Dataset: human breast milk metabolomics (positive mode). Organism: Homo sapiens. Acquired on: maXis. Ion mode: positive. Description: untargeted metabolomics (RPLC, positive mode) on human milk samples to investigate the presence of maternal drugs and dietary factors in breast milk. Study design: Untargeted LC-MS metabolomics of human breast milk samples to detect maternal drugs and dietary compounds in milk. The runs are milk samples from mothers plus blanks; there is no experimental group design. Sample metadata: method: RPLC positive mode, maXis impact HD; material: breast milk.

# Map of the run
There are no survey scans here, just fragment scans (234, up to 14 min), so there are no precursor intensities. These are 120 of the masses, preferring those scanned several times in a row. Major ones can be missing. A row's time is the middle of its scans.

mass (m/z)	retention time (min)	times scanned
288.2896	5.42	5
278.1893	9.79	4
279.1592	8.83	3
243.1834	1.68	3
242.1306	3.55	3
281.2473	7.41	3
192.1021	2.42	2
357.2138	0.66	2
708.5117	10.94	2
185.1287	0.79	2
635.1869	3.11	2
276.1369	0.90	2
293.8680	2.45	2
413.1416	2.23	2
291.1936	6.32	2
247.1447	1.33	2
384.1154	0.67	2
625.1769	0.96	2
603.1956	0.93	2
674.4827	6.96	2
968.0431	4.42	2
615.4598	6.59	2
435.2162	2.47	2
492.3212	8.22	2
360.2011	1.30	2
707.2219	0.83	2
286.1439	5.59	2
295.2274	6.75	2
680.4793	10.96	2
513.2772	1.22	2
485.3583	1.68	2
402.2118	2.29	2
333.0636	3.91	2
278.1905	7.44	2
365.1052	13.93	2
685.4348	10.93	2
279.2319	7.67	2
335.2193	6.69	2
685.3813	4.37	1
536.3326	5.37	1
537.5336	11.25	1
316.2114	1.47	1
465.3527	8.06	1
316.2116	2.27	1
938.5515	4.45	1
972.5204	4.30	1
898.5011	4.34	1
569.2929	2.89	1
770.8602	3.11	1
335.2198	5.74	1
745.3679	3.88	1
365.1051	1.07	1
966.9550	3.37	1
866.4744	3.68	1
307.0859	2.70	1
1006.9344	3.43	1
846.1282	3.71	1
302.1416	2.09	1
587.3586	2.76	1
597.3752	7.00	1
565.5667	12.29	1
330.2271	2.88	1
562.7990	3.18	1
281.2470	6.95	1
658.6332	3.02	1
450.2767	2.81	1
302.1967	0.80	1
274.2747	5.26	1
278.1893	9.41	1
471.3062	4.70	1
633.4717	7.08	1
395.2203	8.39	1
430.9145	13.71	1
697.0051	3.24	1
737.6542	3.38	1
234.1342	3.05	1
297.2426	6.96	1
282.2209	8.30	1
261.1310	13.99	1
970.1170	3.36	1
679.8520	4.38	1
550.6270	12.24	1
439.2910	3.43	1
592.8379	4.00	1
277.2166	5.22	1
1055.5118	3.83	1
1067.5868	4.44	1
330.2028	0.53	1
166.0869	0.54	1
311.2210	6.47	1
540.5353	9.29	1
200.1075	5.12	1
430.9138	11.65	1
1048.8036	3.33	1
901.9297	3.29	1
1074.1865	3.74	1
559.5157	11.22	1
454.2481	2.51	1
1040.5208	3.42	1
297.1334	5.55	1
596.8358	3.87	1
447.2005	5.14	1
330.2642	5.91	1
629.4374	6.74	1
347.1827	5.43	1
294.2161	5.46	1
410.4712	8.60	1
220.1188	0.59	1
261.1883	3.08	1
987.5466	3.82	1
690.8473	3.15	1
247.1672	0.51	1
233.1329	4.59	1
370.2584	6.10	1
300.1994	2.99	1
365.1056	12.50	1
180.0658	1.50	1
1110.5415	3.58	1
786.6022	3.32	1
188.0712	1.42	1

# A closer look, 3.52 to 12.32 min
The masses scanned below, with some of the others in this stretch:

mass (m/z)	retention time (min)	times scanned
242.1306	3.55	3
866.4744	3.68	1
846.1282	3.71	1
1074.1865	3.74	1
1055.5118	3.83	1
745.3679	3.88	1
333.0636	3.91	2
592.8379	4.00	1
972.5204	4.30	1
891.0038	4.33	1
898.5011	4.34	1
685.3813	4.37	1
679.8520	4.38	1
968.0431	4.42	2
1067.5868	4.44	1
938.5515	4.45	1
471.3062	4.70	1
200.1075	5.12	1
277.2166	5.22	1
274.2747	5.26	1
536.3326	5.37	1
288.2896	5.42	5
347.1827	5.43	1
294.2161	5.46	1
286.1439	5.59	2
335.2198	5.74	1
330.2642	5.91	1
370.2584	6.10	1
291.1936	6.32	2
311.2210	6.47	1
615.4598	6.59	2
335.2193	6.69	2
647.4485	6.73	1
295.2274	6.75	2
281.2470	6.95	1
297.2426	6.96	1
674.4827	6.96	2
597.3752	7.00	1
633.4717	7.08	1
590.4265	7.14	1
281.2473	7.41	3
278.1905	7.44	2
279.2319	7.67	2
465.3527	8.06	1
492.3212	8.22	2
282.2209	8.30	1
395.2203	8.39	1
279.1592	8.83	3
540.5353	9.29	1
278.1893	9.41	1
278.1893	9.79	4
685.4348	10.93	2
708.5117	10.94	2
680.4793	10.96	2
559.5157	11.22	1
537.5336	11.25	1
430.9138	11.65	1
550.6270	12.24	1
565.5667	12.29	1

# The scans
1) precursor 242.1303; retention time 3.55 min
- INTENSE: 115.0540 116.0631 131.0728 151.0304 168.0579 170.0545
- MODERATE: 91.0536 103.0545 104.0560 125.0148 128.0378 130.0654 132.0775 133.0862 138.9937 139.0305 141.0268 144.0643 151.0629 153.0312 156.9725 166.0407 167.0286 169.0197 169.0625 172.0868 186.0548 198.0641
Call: [M+H]+ of C13H20ClNO, probably threo-Dihydrobupropion, CC(NC(C)(C)C)C(O)c1cccc(Cl)c1.

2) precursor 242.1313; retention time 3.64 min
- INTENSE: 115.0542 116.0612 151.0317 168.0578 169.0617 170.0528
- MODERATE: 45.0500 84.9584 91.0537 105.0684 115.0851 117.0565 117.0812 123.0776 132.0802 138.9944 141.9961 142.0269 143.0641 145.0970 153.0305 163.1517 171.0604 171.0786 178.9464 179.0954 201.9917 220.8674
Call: [M+H]+ of C13H20ClNO; best candidate, uncertain: threo-Dihydrobupropion, CC(NC(C)(C)C)C(O)c1cccc(Cl)c1. Estimated probability 0.58. Class: Benzene and substituted derivatives.
Peak formulas, by exact mass: 91.0537 = C7H7+; 115.0542 = C9H7+; 132.0802 = C9H10N+; 143.0641 = C8H12Cl+; 168.0578 = C9H11ClN+
Ranked candidates for C13H20ClNO [M+H]+: threo-Dihydrobupropion, CC(NC(C)(C)C)C(O)c1cccc(Cl)c1 0.58; none of these 0.42

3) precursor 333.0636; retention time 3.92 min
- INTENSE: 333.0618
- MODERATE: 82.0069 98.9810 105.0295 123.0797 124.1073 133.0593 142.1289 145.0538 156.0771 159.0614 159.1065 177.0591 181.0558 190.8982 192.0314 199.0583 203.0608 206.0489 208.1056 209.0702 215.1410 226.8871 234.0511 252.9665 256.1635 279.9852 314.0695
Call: Ion formula C12H14N4NaO4S+; adduct and structure open. This ion alone may not settle the call.

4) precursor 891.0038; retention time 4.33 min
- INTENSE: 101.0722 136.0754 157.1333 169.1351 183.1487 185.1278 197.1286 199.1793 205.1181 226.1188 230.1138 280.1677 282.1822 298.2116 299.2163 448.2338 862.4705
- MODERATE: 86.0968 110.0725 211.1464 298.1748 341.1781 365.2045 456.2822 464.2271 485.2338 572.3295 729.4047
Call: Small ions: 101.0722 C4H9N2O+, 86.0968 C5H12N+. Possible markers: 86.0968 (leucine or isoleucine immonium).

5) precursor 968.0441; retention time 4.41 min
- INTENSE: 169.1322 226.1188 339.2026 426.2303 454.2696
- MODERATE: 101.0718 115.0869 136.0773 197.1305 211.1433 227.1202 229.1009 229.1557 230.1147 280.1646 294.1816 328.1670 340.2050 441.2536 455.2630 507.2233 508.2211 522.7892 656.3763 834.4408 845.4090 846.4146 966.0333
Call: Small ions: 115.0869 C5H11N2O+, 101.0718 C4H9N2O+.

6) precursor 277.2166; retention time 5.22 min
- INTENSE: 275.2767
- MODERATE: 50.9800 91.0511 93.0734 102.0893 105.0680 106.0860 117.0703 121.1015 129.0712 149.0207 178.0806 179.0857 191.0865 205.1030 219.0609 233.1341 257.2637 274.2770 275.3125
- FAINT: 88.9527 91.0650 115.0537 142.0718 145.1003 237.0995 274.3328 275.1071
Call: Small ions: 117.0703 C9H9+.

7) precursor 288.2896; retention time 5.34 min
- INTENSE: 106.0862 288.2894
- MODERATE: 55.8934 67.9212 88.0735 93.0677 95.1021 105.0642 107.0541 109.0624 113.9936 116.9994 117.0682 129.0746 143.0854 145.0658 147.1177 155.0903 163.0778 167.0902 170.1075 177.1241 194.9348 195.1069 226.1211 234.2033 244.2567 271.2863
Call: Tentative composition C17H38NO2+.

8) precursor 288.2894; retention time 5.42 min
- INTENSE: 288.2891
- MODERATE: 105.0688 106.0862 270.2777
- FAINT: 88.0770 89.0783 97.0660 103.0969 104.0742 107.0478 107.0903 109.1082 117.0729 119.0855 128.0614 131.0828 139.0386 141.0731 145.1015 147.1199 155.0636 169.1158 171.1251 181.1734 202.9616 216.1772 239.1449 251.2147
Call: Tentative composition C17H38NO2+.

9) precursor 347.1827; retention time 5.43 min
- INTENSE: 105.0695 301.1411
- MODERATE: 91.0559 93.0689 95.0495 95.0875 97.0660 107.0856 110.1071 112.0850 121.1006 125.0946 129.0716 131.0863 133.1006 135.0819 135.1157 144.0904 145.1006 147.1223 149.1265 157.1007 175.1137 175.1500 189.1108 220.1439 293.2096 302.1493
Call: Neutral losses: C2H6O to 301.1411. Small ions: 131.0863 C10H11+. Tentative formulas, best first: C15H27N2O7+, score 0.11.

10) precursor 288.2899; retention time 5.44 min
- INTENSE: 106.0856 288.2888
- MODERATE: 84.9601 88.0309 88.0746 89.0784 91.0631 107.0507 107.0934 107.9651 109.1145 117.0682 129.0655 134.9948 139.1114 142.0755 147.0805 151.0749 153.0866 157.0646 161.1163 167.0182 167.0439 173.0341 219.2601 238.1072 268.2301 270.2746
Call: Tentative composition C17H38NO2+.

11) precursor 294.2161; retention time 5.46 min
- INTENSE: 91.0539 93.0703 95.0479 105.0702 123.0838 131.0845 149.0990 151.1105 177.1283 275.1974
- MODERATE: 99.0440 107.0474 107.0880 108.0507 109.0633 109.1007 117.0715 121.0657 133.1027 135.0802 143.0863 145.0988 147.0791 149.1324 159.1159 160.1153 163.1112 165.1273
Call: Small ions: 93.0703 C7H9+.

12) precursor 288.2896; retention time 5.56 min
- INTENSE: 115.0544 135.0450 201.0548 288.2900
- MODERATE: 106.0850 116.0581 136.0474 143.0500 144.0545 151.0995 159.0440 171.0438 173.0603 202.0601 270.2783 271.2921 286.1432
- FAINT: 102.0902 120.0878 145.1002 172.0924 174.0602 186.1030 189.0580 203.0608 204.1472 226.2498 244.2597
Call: Ion formula C17H38NO2+; adduct and structure open. A better scan would help confirm this. Some main peaks are unassigned, so the spectrum may be mixed.

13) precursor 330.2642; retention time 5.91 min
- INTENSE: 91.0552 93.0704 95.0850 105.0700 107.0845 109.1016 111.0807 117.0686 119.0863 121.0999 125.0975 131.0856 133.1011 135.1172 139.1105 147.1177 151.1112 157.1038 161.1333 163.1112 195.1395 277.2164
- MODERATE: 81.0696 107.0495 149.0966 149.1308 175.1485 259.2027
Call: Tentative composition C18H36NO4+. Estimated probability 0.54.
Peak formulas, by exact mass: 81.0696 = C6H9+; 91.0552 = C7H7+; 93.0704 = C7H9+; 95.0850 = C7H11+; 105.0700 = C8H9+; 107.0495 = C7H7O+; 107.0845 = C8H11+; 109.1016 = C8H13+; 111.0807 = C7H11O+; 117.0686 = C9H9+; 119.0863 = C9H11+; 121.0999 = C9H13+; 125.0975 = C8H13O+; 131.0856 = C10H11+; 133.1011 = C10H13+; 135.1172 = C10H15+; 139.1105 = C9H15O+; 147.1177 = C11H15+; 149.0966 = C10H13O+; 151.1112 = C10H15O+; 161.1333 = C12H17+; 163.1112 = C11H15O+; 175.1485 = C13H19+; 277.2164 = C18H29O2+

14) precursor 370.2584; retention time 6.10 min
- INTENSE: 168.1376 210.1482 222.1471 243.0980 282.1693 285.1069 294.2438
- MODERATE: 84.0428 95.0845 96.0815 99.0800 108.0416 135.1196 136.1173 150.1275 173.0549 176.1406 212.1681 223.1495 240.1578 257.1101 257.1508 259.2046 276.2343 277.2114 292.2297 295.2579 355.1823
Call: Small ions: 96.0815 C6H10N+.

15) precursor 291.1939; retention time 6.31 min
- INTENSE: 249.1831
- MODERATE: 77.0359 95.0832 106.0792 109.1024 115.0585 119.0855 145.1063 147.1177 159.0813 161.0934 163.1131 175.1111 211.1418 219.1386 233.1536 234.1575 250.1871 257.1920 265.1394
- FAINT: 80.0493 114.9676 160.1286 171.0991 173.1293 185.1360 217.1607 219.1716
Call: Tentative composition C18H27O3+. Estimated probability 0.54.
Peak formulas, by exact mass: 109.1024 = C8H13+; 119.0855 = C9H11+; 147.1177 = C11H15+; 159.0813 = C11H11O+; 163.1131 = C11H15O+; 175.1111 = C12H15O+; 217.1607 = C15H21O+; 219.1386 = C14H19O2+; 233.1536 = C15H21O2+; 249.1831 = C16H25O2+

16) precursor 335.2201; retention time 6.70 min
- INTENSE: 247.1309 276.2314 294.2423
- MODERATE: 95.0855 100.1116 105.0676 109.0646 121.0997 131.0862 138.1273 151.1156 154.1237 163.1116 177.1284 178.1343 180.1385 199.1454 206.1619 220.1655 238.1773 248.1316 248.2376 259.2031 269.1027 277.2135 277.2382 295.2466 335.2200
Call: A weak lead: FA 18:2;O2, C18H32O4, [M+Na]+.

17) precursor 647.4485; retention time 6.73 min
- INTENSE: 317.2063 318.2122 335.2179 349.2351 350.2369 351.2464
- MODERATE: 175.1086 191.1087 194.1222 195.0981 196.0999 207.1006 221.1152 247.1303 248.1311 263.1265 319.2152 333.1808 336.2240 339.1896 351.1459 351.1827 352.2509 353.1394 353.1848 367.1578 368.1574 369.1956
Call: Appears at about the same time as scan 16, and together they fit one molecule, C18H32O4, as [M+Na]+ there and [2M+Na]+ here. That would make the ion C36H64NaO8+.
Peak formulas, by exact mass: 175.1086 = C10H16NaO+; 191.1087 = C12H15O2+; 195.0981 = C9H16NaO3+; 221.1152 = C11H18NaO3+; 247.1303 = C13H20NaO3+; 317.2063 = C18H30NaO3+; 335.2179 = C18H32NaO4+; 351.1827 = C19H27O6+

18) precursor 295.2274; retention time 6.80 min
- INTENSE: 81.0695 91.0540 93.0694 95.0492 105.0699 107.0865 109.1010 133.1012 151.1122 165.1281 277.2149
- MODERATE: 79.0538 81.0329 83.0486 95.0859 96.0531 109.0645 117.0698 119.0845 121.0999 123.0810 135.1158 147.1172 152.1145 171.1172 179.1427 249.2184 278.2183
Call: A weak lead: FA 18:3;O, C18H30O3, [M+H]+. Estimated probability 0.69.
Peak formulas, by exact mass: 79.0538 = C6H7+; 81.0329 = C5H5O+; 81.0695 = C6H9+; 83.0486 = C5H7O+; 91.0540 = C7H7+; 93.0694 = C7H9+; 95.0492 = C6H7O+; 95.0859 = C7H11+; 105.0699 = C8H9+; 107.0865 = C8H11+; 109.0645 = C7H9O+; 109.1010 = C8H13+; 117.0698 = C9H9+; 119.0845 = C9H11+; 121.0999 = C9H13+; 123.0810 = C8H11O+; 133.1012 = C10H13+; 135.1158 = C10H15+; 147.1172 = C11H15+; 151.1122 = C10H15O+; 165.1281 = C11H17O+; 179.1427 = C12H19O+; 277.2149 = C18H29O2+

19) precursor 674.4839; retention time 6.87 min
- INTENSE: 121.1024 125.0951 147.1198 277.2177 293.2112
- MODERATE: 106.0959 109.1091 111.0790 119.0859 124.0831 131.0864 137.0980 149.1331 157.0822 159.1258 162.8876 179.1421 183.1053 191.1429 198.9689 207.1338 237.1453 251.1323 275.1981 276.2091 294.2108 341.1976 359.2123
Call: Small ions: 149.1331 C11H17+, 137.0980 C9H13O+, 131.0864 C10H11+, 121.1024 C9H13+, 119.0859 C9H11+.

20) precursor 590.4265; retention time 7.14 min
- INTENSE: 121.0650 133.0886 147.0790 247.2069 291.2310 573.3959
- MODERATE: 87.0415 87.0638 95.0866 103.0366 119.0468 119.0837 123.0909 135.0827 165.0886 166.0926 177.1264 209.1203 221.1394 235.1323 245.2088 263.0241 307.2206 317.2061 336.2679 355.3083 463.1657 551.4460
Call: Tentative composition C31H60NO9+. Estimated probability 0.76.
Peak formulas, by exact mass: 95.0866 = C7H11+; 121.0650 = C8H9O+; 177.1264 = C12H17O+; 235.1323 = C14H19O3+; 247.2069 = C17H27O+; 291.2310 = C19H31O2+; 573.3959 = C31H57O9+

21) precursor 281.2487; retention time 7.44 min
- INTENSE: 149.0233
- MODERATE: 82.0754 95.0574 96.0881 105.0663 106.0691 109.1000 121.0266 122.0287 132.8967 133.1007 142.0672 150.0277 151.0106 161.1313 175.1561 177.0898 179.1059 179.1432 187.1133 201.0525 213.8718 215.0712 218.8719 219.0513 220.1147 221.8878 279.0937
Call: Tentative composition C18H33O2+. A better scan would help confirm this. Some main peaks are unassigned, so the spectrum may be mixed.

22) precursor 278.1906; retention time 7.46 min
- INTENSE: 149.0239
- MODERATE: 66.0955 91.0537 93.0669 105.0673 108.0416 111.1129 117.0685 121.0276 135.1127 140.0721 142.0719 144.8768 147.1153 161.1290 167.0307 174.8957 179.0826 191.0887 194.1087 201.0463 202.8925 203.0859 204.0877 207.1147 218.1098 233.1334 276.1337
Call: Tentative composition C20H24N+. A better scan would help confirm this. Some main peaks are unassigned, so the spectrum may be mixed.

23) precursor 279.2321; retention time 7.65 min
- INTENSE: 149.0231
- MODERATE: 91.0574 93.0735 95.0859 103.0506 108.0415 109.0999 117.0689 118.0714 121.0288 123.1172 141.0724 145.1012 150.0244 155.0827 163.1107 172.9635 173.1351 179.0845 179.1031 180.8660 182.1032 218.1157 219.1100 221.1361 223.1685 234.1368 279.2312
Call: Ion formula C18H31O2+; adduct and structure open. A better scan would help confirm this. Some main peaks are unassigned, so the spectrum may be mixed.

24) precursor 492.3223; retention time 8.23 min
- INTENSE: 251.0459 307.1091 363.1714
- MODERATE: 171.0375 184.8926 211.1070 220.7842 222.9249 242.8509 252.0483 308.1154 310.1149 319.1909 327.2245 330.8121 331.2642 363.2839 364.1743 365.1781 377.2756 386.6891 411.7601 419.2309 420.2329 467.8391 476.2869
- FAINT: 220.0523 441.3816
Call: Tentative composition C30H42N3O3+. Estimated probability 0.54.
Peak formulas, by exact mass: 211.1070 = C10H15N2O3+; 307.1091 = C18H15N2O3+; 331.2642 = C22H35O2+; 363.1714 = C22H23N2O3+; 363.2839 = C25H35N2+; 419.2309 = C26H31N2O3+; 476.2869 = C29H38N3O3+

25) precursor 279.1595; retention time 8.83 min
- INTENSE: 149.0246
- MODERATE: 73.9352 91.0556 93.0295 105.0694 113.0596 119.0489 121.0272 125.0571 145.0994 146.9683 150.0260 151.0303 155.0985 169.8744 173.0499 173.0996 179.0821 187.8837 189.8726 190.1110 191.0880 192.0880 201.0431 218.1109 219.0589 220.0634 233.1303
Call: Ion C16H23O4+, likely [M+H]+ of C16H22O4; structure open.

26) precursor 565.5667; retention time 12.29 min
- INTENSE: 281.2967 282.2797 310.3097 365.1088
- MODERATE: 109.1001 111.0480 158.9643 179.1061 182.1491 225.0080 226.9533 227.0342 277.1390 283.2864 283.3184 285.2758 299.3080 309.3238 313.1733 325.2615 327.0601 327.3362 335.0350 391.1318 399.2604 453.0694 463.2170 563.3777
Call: [M+H]+ of C36H72N2O2; a weak lead is N-[2-(hexadecanoylamino)ethyl]octadecanamide, CCCCCCCCCCCCCCCCCC(=O)NCCNC(=O)CCCCCCCCCCCCCCC or something close to it. A better scan would help confirm this. Estimated probability 0.69.
Peak formulas, by exact mass: 109.1001 = C8H13+; 179.1061 = C11H15O2+; 281.2967 = C18H37N2+; 282.2797 = C18H36NO+; 299.3080 = C18H39N2O+; 310.3097 = C20H40NO+; 327.3362 = C20H43N2O+

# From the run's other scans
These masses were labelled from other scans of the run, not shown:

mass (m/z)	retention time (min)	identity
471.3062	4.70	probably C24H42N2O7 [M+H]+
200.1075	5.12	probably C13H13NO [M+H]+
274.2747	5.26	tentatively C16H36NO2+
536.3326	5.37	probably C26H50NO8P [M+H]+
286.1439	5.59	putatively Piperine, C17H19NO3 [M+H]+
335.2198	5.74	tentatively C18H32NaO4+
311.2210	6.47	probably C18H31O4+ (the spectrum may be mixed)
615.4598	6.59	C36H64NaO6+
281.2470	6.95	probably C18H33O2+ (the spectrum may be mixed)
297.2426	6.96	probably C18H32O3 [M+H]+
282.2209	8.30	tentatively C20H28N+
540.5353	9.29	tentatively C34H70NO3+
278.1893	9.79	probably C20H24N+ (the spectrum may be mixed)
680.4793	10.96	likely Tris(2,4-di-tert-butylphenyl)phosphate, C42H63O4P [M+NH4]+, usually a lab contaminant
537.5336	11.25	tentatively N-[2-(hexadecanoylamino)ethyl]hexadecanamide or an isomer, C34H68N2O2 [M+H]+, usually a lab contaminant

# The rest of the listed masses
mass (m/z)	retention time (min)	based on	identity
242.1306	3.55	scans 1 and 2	likely threo-Dihydrobupropion, C13H20ClNO [M+H]+
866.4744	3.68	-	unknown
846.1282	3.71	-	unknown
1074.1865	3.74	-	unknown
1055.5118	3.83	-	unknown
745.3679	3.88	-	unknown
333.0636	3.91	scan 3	probably C12H14N4NaO4S+
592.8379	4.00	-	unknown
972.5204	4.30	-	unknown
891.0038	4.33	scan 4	unknown
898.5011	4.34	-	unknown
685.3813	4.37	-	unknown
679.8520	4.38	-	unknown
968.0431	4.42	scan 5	unknown
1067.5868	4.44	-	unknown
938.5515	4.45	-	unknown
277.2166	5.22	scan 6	unknown
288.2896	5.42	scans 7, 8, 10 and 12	tentatively C17H38NO2+
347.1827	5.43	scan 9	unknown
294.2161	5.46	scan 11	unknown
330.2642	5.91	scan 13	tentatively C18H36NO4+
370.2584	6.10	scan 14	unknown
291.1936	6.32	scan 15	tentatively C18H27O3+
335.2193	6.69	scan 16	tentatively FA 18:2;O2, C18H32O4 [M+Na]+
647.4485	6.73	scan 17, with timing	probably [2M+Na]+ of the molecule that gives 335.2193 (tentatively FA 18:2;O2)
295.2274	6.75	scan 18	tentatively FA 18:3;O, C18H30O3 [M+H]+
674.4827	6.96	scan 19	unknown
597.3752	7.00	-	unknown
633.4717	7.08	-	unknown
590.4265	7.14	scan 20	tentatively C31H60NO9+
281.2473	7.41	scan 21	tentatively C18H33O2+ (the spectrum may be mixed)
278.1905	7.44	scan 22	tentatively C20H24N+ (the spectrum may be mixed)
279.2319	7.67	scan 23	probably C18H31O2+ (the spectrum may be mixed)
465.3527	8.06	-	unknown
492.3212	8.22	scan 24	tentatively C30H42N3O3+
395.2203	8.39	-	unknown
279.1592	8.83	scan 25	probably C16H22O4 [M+H]+
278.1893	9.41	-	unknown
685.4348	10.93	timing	probably [M+Na]+ of the molecule that gives 680.4793 (likely Tris(2,4-di-tert-butylphenyl)phosphate), usually a lab contaminant
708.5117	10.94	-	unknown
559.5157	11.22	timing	probably [M+Na]+ of the molecule that gives 537.5336 (tentatively N-[2-(hexadecanoylamino)ethyl]hexadecanamide or an isomer), usually a lab contaminant
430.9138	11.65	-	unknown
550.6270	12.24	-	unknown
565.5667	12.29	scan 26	tentatively N-[2-(hexadecanoylamino)ethyl]octadecanamide or an isomer, C36H72N2O2 [M+H]+, usually a lab contaminant

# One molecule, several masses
- At 6.69 min, 2 masses probably come from one molecule, tentatively FA 18:2;O2 (C18H32O4): 335.2193 [M+Na]+ and 647.4485 [2M+Na]+.
- At 10.96 min, 2 masses probably come from one molecule, likely Tris(2,4-di-tert-butylphenyl)phosphate (C42H63O4P), usually a lab contaminant: 680.4793 [M+NH4]+ and 685.4348 [M+Na]+.
- At 11.25 min, 2 masses probably come from one molecule, tentatively N-[2-(hexadecanoylamino)ethyl]hexadecanamide or an isomer (C34H68N2O2), usually a lab contaminant: 537.5336 [M+H]+ and 559.5157 [M+Na]+.